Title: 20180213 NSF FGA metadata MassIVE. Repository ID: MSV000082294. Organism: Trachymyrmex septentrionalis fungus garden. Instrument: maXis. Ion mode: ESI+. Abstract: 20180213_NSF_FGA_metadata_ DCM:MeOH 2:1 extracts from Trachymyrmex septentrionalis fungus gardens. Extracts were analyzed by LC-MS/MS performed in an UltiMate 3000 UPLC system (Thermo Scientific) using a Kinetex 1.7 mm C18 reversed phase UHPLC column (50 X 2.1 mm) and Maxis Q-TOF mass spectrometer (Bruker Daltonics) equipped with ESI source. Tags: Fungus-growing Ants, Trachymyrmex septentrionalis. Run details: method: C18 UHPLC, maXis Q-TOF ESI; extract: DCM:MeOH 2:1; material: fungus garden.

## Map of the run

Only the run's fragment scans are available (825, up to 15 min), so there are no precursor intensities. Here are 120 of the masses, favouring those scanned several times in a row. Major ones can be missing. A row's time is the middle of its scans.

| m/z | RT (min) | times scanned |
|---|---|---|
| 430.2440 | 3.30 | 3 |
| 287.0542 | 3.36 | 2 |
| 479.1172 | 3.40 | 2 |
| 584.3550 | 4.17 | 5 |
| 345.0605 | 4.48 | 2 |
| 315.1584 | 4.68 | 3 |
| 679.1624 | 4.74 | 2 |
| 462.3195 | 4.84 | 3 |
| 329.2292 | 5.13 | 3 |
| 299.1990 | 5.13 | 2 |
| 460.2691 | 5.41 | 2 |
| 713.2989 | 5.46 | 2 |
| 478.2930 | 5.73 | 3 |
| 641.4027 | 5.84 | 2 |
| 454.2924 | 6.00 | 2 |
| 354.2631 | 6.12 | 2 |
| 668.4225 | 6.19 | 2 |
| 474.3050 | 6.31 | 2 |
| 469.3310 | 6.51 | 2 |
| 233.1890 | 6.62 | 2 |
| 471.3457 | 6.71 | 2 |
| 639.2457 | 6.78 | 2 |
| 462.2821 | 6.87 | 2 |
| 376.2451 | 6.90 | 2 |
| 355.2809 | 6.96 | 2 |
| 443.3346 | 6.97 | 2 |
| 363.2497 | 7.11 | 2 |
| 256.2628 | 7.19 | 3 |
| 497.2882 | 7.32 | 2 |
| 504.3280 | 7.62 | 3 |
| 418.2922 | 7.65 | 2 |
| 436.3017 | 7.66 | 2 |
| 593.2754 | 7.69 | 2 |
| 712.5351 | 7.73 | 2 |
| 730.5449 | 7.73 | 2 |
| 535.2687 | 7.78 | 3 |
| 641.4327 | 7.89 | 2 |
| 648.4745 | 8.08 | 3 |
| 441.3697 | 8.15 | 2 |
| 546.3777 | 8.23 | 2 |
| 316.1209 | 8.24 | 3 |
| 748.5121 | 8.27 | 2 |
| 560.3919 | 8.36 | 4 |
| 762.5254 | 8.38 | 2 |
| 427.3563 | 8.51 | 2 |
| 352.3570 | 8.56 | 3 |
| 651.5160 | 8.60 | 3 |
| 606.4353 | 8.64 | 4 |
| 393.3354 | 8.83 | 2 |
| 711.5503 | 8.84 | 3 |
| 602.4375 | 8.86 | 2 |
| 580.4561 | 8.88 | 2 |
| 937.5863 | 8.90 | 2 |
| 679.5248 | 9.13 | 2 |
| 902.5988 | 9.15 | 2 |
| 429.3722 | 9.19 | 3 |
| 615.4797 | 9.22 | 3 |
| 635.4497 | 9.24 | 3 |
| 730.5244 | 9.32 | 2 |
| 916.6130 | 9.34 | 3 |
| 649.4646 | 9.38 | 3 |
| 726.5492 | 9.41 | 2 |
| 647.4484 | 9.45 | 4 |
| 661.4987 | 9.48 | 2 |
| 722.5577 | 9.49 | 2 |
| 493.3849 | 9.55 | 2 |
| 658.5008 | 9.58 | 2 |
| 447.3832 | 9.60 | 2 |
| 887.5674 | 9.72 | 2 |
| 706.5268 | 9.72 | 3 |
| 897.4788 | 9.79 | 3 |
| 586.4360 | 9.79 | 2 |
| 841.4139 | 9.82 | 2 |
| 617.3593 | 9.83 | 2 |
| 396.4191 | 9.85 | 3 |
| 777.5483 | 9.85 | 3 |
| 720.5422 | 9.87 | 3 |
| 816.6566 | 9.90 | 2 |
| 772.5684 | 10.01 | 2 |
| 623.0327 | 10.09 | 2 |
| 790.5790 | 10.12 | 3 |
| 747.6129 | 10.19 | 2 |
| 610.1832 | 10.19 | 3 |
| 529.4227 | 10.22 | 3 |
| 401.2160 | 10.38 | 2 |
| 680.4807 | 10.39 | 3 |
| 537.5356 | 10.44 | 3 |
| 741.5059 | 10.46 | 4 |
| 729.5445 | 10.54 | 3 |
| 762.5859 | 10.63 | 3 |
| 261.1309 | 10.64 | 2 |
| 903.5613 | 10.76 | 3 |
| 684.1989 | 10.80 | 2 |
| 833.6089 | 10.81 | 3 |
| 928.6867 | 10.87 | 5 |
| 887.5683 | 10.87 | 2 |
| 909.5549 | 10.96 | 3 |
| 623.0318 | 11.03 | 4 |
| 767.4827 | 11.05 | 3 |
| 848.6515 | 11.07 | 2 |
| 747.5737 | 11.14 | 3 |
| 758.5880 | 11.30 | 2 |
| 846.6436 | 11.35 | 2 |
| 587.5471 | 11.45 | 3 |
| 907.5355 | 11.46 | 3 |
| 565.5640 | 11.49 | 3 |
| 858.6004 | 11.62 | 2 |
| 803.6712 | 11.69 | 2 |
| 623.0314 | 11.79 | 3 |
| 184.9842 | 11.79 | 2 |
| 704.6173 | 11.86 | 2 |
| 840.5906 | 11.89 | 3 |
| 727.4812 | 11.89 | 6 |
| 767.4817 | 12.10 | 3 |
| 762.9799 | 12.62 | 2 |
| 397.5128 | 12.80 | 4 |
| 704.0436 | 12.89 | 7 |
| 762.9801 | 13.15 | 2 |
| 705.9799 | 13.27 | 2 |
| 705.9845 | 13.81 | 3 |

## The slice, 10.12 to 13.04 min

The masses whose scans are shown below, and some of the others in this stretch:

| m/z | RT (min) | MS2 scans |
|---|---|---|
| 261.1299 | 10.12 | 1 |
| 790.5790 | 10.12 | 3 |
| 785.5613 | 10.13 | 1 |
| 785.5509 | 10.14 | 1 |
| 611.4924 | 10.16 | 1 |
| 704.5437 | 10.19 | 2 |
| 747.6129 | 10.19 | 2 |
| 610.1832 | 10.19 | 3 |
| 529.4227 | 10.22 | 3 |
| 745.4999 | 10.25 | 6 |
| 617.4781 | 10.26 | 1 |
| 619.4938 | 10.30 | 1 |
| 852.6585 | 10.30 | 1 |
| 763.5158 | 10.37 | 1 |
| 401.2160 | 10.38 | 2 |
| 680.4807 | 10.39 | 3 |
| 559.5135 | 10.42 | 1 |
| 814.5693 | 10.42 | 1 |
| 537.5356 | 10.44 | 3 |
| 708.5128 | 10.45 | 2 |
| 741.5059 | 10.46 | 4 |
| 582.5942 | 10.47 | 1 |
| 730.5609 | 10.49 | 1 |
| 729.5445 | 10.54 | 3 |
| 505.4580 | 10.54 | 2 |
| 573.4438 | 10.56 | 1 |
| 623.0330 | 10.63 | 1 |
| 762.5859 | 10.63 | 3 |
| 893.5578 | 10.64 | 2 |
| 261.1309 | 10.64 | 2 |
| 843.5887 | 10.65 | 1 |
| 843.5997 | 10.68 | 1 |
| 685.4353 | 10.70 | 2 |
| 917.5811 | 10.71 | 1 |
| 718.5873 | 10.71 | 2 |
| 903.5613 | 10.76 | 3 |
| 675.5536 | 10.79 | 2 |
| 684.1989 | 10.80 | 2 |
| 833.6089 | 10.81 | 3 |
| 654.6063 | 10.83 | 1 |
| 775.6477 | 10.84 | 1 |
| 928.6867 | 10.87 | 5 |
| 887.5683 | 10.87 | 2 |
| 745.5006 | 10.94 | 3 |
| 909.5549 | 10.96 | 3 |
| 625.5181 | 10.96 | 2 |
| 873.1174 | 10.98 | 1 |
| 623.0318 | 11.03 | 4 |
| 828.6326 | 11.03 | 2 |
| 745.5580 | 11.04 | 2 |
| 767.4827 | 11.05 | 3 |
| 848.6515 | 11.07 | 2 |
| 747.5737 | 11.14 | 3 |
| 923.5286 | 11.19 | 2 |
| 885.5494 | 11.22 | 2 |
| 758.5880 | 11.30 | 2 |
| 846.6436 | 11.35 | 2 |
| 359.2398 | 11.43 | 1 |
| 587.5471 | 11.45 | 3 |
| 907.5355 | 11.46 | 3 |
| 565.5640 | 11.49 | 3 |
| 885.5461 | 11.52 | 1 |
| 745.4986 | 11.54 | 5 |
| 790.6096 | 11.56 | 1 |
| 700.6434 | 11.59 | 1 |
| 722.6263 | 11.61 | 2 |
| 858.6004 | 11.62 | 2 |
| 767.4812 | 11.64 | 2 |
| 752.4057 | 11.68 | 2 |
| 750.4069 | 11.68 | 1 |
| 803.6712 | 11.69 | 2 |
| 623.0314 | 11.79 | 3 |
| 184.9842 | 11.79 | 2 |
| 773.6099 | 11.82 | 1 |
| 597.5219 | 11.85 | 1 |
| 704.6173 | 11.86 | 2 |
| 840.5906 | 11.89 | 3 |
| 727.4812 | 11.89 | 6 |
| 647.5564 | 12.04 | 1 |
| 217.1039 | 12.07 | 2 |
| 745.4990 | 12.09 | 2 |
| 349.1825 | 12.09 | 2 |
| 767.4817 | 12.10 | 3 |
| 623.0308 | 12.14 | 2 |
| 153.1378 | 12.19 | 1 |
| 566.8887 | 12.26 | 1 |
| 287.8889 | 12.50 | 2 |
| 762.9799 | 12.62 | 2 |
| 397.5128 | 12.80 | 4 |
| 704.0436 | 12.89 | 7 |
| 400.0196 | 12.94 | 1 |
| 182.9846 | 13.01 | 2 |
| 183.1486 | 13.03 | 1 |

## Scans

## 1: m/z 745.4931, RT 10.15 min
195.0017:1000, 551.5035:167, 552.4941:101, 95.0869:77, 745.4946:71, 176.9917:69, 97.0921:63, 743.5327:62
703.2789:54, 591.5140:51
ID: Ion formula probably C38H75NaO10P+.
Peak assignments: 176.9917: C3H7NaO5P+; 195.0017: C3H9NaO6P+; 745.4946: precursor

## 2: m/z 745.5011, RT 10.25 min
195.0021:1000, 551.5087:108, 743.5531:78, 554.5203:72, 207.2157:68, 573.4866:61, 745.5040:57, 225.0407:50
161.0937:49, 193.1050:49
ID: Ion C38H75NaO10P+, likely [M+Na]+ of C38H75O10P; structure open. Estimated probability 0.78.
Peak assignments: 161.0937: C9H14NaO+; 193.1050: C8H17O5+; 195.0021: C3H9NaO6P+; 225.0407: C10H9O6+; 745.5040: precursor

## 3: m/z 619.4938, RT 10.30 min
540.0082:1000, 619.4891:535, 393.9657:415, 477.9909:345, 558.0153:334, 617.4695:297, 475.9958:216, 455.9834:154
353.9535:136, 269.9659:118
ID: Ion formula probably C36H68NaO6+. The call may need more than this one scan. Some main peaks are unassigned, so the spectrum may be mixed.

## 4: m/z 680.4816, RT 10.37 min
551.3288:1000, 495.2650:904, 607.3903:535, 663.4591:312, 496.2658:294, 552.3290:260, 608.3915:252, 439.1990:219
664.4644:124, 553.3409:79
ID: Likely Tris(2,4-di-tert-butylphenyl)phosphate, CC(C)(C)c1ccc(OP(=O)(Oc2ccc(C(C)(C)C)cc2C(C)(C)C)Oc2ccc(C(C)(C)C)cc2C(C)(C)C)c(C(C)(C)C)c1 (C42H63O4P, [M+NH4]+). Estimated probability 0.80.
Peak assignments: 439.1990: C26H32O4P+; 495.2650: C30H40O4P+; 551.3288: C34H48O4P+; 553.3409: C34H50O4P+; 607.3903: C38H56O4P+
Ranked candidates for C42H63O4P [M+NH4]+: Tris(2,4-di-tert-butylphenyl)phosphate, CC(C)(C)c1ccc(OP(=O)(Oc2ccc(C(C)(C)C)cc2C(C)(C)C)Oc2ccc(C(C)(C)C)cc2C(C)(C)C)c(C(C)(C)C)c1 (0.80); not listed (0.20)

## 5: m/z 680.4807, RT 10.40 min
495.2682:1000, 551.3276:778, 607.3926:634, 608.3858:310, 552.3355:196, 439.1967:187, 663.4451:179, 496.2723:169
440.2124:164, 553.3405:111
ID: Ion formula probably C42H67NO4P+. Estimated probability 0.86. Likely class: Organic phosphoric acids and derivatives.
Peak assignments: 495.2682: C30H40O4P+; 551.3276: C34H48O4P+; 553.3405: C34H50O4P+; 607.3926: C38H56O4P+; 608.3858: C37H55NO4P+

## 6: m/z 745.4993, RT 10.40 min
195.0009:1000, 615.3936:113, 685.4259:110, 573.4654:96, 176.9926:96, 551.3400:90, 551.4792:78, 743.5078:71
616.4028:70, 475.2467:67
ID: Ion formula probably C38H75NaO10P+.
Peak assignments: 176.9926: C3H7NaO5P+; 195.0009: C3H9NaO6P+; 615.3936: C31H61NaO8P+

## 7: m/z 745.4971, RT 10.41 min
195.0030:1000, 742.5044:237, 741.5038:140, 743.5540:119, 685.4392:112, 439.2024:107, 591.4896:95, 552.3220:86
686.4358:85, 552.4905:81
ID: Ion formula probably C38H75NaO10P+.
Peak assignments: 195.0030: C3H9NaO6P+; 439.2024: C17H37NaO9P+; 685.4392: C35H67NaO9P+

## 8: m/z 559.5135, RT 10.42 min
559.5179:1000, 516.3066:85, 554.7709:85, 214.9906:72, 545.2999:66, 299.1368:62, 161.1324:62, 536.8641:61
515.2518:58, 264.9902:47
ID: The ion is C34H68N2NaO2+. This ion alone may not settle the call.

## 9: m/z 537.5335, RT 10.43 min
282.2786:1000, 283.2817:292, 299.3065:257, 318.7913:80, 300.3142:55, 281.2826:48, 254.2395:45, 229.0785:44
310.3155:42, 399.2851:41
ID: Ion C34H69N2O2+, likely [M+H]+ of C34H68N2O2; structure open. A better scan would help confirm this. Estimated probability 0.93.
Peak assignments: 281.2826: C19H37O+; 282.2786: C18H36NO+; 299.3065: C18H39N2O+
Ranked candidates for C34H68N2O2 [M+H]+: N-[2-(hexadecanoylamino)ethyl]hexadecanamide, CCCCCCCCCCCCCCCC(=O)NCCNC(=O)CCCCCCCCCCCCCCC (0.45); not listed (0.55)

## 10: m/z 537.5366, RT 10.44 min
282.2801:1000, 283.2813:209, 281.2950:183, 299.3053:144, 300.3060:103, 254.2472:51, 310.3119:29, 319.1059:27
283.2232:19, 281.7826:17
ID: [M+H]+ of C34H68N2O2; a weak lead is N-[2-(hexadecanoylamino)ethyl]hexadecanamide, CCCCCCCCCCCCCCCC(=O)NCCNC(=O)CCCCCCCCCCCCCCC or something close to it. Estimated probability 0.67.
Peak assignments: 254.2472: C16H32NO+; 281.2950: C18H37N2+; 282.2801: C18H36NO+; 299.3053: C18H39N2O+

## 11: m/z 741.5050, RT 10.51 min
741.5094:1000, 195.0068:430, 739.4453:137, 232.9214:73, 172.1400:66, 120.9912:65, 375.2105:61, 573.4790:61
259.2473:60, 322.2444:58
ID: Ion formula probably C39H75NaO9P+.

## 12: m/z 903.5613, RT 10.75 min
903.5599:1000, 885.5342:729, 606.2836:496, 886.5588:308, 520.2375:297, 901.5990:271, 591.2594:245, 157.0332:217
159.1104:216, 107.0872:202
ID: Ion formula probably C55H75N4O7+. The call may need more than this one scan. Estimated probability 0.56.
Peak assignments: 591.2594: C35H35N4O5+; 606.2836: C38H40NO6+; 903.5599: precursor

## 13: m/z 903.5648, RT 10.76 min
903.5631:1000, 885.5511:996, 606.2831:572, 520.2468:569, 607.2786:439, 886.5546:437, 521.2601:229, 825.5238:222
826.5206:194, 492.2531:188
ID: Ion formula probably C55H75N4O7+. The call may need more than this one scan. Estimated probability 0.53.
Peak assignments: 492.2531: C33H34NO3+; 521.2601: C30H37N2O6+; 606.2831: C38H40NO6+; 607.2786: C37H39N2O6+; 885.5511: C55H73N4O6+; 903.5631: precursor

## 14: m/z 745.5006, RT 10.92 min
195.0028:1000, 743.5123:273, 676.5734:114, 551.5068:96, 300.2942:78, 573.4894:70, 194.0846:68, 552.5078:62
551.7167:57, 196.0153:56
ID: Ion formula probably C38H75NaO10P+.
Peak assignments: 195.0028: C3H9NaO6P+; 551.5068: C35H67O4+; 573.4894: C37H65O4+

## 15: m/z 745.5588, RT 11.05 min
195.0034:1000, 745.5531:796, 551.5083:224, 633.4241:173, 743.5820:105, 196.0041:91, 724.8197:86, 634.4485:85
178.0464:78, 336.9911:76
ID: Ion formula probably C45H77O8+. A better scan would help confirm this. Some main peaks are unassigned, so the spectrum may be mixed.

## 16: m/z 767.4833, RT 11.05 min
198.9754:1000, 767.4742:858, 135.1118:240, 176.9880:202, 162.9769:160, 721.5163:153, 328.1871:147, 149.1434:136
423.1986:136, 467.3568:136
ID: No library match. No formula scored well. Small ions: 135.1118 C5H15N2O2+.

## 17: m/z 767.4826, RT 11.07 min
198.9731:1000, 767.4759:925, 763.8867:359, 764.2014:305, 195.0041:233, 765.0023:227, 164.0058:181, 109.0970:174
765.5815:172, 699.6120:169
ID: Ion formula probably C40H73NaO10P+.

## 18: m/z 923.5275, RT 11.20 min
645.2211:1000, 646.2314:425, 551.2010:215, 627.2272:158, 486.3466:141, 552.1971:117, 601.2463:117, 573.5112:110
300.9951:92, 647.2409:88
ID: Ion formula probably C55H72N4NaO7+. Some main peaks are unassigned, so the spectrum may be mixed.

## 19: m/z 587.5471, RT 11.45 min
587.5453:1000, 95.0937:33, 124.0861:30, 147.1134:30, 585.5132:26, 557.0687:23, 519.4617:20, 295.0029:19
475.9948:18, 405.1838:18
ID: The ion is C36H72N2NaO2+. This ion alone may not settle the call.

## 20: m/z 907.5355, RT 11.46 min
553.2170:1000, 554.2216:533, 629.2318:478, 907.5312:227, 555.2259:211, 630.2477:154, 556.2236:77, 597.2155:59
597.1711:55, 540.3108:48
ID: Ion formula probably C55H72N4NaO6+. Estimated probability 0.72.
Peak assignments: 554.2216: C30H33N3NaO6+; 597.1711: C33H26N4NaO6+; 629.2318: C35H34N4NaO6+; 907.5312: precursor
Ranked candidates for C55H72N4O6 [M+Na]+: Pheophytin-b, C=Cc1c(C)c2cc3nc(c4c5[nH]c(cc6nc(cc1[nH]2)C(C=O)=C6CC)c(C)c5C(=O)C4C(=O)OC)C(CCC(=O)OCC=C(C)CCCC(C)CCCC(C)CCCC(C)C)C3C (0.23); C=CC1=C(C)C2=NC1=CC1=NC(=CC3=NC4=C(C5=NC(=C2)C(C)C5CC(O)C(=O)OCC=C(C)CCCC(C)CCCC(C)CCCC(C)C)C(C(=O)OC)C(=O)C4=C3C)C(CC)=C1C (0.04); not listed (0.73)

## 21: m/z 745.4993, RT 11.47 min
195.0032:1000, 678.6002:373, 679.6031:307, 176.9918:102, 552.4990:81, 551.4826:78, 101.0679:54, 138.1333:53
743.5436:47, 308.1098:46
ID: Ion formula probably C38H75NaO10P+.
Peak assignments: 176.9918: C3H7NaO5P+

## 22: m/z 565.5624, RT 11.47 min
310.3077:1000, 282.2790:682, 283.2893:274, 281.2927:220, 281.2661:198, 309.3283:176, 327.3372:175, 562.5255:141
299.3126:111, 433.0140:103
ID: [M+H]+ of C36H72N2O2; a weak lead is N-[2-(hexadecanoylamino)ethyl]octadecanamide, CCCCCCCCCCCCCCCCCC(=O)NCCNC(=O)CCCCCCCCCCCCCCC or something close to it. A better scan would help confirm this. Estimated probability 0.69.
Peak assignments: 281.2927: C18H37N2+; 282.2790: C18H36NO+; 309.3283: C20H41N2+; 310.3077: C20H40NO+; 327.3372: C20H43N2O+

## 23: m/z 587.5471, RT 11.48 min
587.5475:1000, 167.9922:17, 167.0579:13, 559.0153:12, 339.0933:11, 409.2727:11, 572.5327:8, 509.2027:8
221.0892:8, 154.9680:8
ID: Appears at about the same time as scan 22, and the two masses fit one molecule, C36H72N2O2, as [M+H]+ there and [M+Na]+ here. That would make the ion C36H72N2NaO2+.

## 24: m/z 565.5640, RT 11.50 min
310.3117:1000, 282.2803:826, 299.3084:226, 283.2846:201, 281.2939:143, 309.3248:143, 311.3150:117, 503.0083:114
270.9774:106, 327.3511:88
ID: Likely N-[2-(hexadecanoylamino)ethyl]octadecanamide, CCCCCCCCCCCCCCCCCC(=O)NCCNC(=O)CCCCCCCCCCCCCCC or a close isomer (C36H72N2O2, [M+H]+). Estimated probability 0.71.
Peak assignments: 281.2939: C18H37N2+; 282.2803: C18H36NO+; 309.3248: C20H41N2+; 310.3117: C20H40NO+

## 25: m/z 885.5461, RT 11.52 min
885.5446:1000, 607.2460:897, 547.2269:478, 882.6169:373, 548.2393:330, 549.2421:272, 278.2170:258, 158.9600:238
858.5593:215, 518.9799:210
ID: Ion formula probably C55H73N4O6+. A better scan would help confirm this.

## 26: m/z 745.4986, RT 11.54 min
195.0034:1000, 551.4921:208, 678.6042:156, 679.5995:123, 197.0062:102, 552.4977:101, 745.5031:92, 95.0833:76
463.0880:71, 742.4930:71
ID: Ion formula probably C38H75NaO10P+.

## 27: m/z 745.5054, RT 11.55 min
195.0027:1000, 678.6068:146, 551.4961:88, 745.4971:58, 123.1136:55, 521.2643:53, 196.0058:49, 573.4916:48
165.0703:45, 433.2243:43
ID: Ion formula probably C40H74O10P+. This ion alone may not settle the call. Some main peaks are unassigned, so the spectrum may be mixed.

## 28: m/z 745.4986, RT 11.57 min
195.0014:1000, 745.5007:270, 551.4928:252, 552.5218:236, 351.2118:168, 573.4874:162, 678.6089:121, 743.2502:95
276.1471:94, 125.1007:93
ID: Ion formula probably C38H75NaO10P+.
Peak assignments: 195.0014: C3H9NaO6P+; 745.5007: precursor

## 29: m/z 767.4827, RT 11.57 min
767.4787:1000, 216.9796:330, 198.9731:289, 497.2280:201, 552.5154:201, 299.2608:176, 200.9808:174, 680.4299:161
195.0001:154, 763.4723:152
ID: Ion formula probably C40H73NaO10P+.

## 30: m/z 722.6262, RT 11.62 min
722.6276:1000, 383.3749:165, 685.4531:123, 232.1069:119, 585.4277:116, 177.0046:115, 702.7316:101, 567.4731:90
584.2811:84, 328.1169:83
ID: Ion formula probably C42H85NNaO6+. This ion alone may not settle the call.

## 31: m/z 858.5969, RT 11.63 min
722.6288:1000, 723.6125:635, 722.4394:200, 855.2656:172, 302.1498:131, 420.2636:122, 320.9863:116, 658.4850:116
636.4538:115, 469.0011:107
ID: Ion formula probably C50H85NO8P+. A better scan would help confirm this.

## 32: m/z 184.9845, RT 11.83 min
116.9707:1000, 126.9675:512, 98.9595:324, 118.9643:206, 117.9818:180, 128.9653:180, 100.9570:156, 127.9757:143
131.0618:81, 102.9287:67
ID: Reads as inorganic or metal-containing ion. Estimated probability 0.80.

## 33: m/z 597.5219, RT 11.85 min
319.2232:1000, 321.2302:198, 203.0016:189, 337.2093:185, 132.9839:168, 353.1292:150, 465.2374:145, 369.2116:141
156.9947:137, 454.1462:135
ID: The ion is C35H69N2O5+. A better scan would help confirm this. Some main peaks are unassigned, so the spectrum may be mixed.

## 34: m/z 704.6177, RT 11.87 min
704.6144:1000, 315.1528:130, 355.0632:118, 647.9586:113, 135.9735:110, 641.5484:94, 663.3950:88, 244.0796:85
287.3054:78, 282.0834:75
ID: Ion formula probably C42H83NNaO5+. This ion alone may not settle the call.

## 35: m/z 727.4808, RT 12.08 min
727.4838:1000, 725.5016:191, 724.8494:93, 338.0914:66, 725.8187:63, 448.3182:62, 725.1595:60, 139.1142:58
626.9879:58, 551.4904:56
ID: Ion formula probably C38H73NaO9P+. This ion alone may not settle the call.

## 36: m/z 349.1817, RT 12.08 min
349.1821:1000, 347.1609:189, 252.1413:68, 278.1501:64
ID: Ion formula probably C18H23F2N4O+. A better scan would help confirm this.

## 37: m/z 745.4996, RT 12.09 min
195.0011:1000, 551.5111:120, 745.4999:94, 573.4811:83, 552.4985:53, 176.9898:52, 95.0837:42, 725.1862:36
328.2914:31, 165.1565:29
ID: Ion C38H75NaO10P+, likely [M+Na]+ of C38H75O10P; structure open. Estimated probability 0.94.
Peak assignments: 195.0011: C3H9NaO6P+; 745.4999: precursor

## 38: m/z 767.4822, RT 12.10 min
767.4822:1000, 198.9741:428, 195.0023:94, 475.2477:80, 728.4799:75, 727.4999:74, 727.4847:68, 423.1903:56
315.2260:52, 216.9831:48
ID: Ion formula probably C40H73NaO10P+.

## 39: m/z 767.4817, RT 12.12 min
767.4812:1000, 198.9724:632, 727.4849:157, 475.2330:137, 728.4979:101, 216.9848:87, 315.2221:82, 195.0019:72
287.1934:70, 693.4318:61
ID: Ion formula probably C40H73NaO10P+.

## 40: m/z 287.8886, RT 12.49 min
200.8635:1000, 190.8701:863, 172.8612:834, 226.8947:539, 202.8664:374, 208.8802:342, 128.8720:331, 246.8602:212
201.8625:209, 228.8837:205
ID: Ion formula probably C5H4BrN3NaOS2+. A better scan would help confirm this. Some main peaks are unassigned, so the spectrum may be mixed.

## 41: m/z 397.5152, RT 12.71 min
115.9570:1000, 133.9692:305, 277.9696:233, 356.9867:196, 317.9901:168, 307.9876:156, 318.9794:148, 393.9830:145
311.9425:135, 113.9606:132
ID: Reads as inorganic or metal-containing ion. A better scan would help confirm this. Estimated probability 0.70.

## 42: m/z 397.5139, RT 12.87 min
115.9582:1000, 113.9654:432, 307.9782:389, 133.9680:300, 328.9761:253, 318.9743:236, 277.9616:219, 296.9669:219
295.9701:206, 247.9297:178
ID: Reads as inorganic or metal-containing ion. A better scan would help confirm this. Estimated probability 0.73.

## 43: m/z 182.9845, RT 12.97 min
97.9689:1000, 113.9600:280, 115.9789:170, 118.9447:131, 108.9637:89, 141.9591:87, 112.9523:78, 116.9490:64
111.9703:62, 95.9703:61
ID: Reads as inorganic or metal-containing ion. Estimated probability 0.80.

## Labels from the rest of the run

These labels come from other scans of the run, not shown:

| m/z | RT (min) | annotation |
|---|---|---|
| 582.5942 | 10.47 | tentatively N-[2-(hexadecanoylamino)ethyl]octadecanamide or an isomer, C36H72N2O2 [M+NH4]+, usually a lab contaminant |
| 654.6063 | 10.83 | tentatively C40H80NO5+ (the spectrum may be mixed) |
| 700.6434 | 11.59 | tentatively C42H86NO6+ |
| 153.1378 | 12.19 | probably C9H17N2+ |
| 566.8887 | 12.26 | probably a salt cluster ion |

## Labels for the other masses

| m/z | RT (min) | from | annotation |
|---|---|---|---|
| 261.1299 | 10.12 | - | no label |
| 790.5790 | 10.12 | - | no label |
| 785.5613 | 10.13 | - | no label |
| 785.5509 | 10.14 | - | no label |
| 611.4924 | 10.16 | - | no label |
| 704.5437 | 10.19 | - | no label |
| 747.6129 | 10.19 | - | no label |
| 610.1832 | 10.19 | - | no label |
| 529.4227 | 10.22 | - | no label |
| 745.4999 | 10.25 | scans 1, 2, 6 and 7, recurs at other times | probably C38H75O10P [M+Na]+ (perhaps background, or a peak's tail) |
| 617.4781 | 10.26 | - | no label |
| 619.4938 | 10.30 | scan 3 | tentatively C36H68NaO6+ (the spectrum may be mixed) |
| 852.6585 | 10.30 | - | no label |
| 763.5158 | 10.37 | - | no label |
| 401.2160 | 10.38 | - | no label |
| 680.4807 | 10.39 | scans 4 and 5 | likely Tris(2,4-di-tert-butylphenyl)phosphate, C42H63O4P [M+NH4]+, usually a lab contaminant |
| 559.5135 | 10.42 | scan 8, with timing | probably [M+Na]+ of the molecule that gives 537.5356 (tentatively N-[2-(hexadecanoylamino)ethyl]hexadecanamide or an isomer), usually a lab contaminant |
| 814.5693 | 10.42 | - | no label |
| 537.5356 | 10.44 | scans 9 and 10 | tentatively N-[2-(hexadecanoylamino)ethyl]hexadecanamide or an isomer, C34H68N2O2 [M+H]+, usually a lab contaminant |
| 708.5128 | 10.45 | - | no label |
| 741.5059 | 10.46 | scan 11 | tentatively C39H75NaO9P+ |
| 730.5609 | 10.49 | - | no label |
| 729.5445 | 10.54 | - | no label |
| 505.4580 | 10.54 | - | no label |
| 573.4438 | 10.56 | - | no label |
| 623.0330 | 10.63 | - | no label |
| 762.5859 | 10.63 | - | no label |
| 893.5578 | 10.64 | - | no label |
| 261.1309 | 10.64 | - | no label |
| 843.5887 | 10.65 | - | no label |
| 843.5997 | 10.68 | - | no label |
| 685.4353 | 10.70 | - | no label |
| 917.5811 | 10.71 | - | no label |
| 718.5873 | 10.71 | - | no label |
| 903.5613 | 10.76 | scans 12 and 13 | tentatively C55H75N4O7+ |
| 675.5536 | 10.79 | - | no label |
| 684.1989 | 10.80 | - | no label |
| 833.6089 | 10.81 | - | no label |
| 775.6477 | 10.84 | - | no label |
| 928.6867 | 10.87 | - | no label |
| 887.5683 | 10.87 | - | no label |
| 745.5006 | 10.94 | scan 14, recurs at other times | tentatively C38H75NaO10P+ (perhaps background, or a peak's tail) |
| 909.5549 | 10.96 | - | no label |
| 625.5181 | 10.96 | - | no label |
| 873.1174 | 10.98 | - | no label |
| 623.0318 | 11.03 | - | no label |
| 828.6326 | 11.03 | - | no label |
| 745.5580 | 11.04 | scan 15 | tentatively C45H77O8+ (the spectrum may be mixed) |
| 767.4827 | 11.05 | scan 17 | tentatively C40H73NaO10P+ |
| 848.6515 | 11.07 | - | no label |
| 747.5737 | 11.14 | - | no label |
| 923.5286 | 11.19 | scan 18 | tentatively C55H72N4NaO7+ (the spectrum may be mixed) |
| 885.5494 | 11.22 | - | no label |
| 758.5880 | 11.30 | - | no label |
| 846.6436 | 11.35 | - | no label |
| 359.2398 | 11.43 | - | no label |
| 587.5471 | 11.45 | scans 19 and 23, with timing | probably [M+Na]+ of the molecule that gives 565.5640 (likely N-[2-(hexadecanoylamino)ethyl]octadecanamide or an isomer), usually a lab contaminant |
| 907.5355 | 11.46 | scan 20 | tentatively C55H72N4NaO6+ |
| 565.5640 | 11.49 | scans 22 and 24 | likely N-[2-(hexadecanoylamino)ethyl]octadecanamide or an isomer, C36H72N2O2 [M+H]+, usually a lab contaminant |
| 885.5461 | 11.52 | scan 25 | tentatively C55H73N4O6+ |
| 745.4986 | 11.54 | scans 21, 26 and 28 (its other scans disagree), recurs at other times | tentatively C38H75NaO10P+ (perhaps background, or a peak's tail) |
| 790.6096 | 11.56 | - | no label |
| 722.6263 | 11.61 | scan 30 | tentatively C42H85NNaO6+ |
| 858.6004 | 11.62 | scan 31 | tentatively C50H85NO8P+ |
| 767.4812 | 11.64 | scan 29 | tentatively C40H73NaO10P+ |
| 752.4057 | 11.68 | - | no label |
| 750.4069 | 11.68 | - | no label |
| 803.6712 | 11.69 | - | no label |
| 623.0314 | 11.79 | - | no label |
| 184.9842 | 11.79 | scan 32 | probably an inorganic or metal-containing ion |
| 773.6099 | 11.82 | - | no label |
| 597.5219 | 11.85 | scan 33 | probably C35H69N2O5+ (the spectrum may be mixed) |
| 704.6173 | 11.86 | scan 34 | tentatively C42H83NNaO5+ |
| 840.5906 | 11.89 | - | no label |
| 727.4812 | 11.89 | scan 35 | tentatively C38H73NaO9P+ |
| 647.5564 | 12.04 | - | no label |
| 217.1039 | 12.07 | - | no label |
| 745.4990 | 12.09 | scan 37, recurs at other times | probably C38H75O10P [M+Na]+ (perhaps background, or a peak's tail) |
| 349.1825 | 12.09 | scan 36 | tentatively C18H23F2N4O+ |
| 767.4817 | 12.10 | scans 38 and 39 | tentatively C40H73NaO10P+ |
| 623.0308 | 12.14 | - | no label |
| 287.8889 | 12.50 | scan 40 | tentatively C5H4BrN3NaOS2+ (the spectrum may be mixed) |
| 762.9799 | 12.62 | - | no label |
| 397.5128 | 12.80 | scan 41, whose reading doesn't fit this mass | no label |
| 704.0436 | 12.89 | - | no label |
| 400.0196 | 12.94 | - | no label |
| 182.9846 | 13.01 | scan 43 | probably an inorganic or metal-containing ion |
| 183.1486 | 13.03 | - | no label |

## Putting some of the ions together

- At 10.44 min, 2 masses probably come from one molecule, tentatively N-[2-(hexadecanoylamino)ethyl]hexadecanamide or an isomer (C34H68N2O2), usually a lab contaminant: 537.5356 [M+H]+ and 559.5135 [M+Na]+.
- At 11.49 min, 2 masses probably come from one molecule, likely N-[2-(hexadecanoylamino)ethyl]octadecanamide or an isomer (C36H72N2O2), usually a lab contaminant: 565.5640 [M+H]+ and 587.5471 [M+Na]+.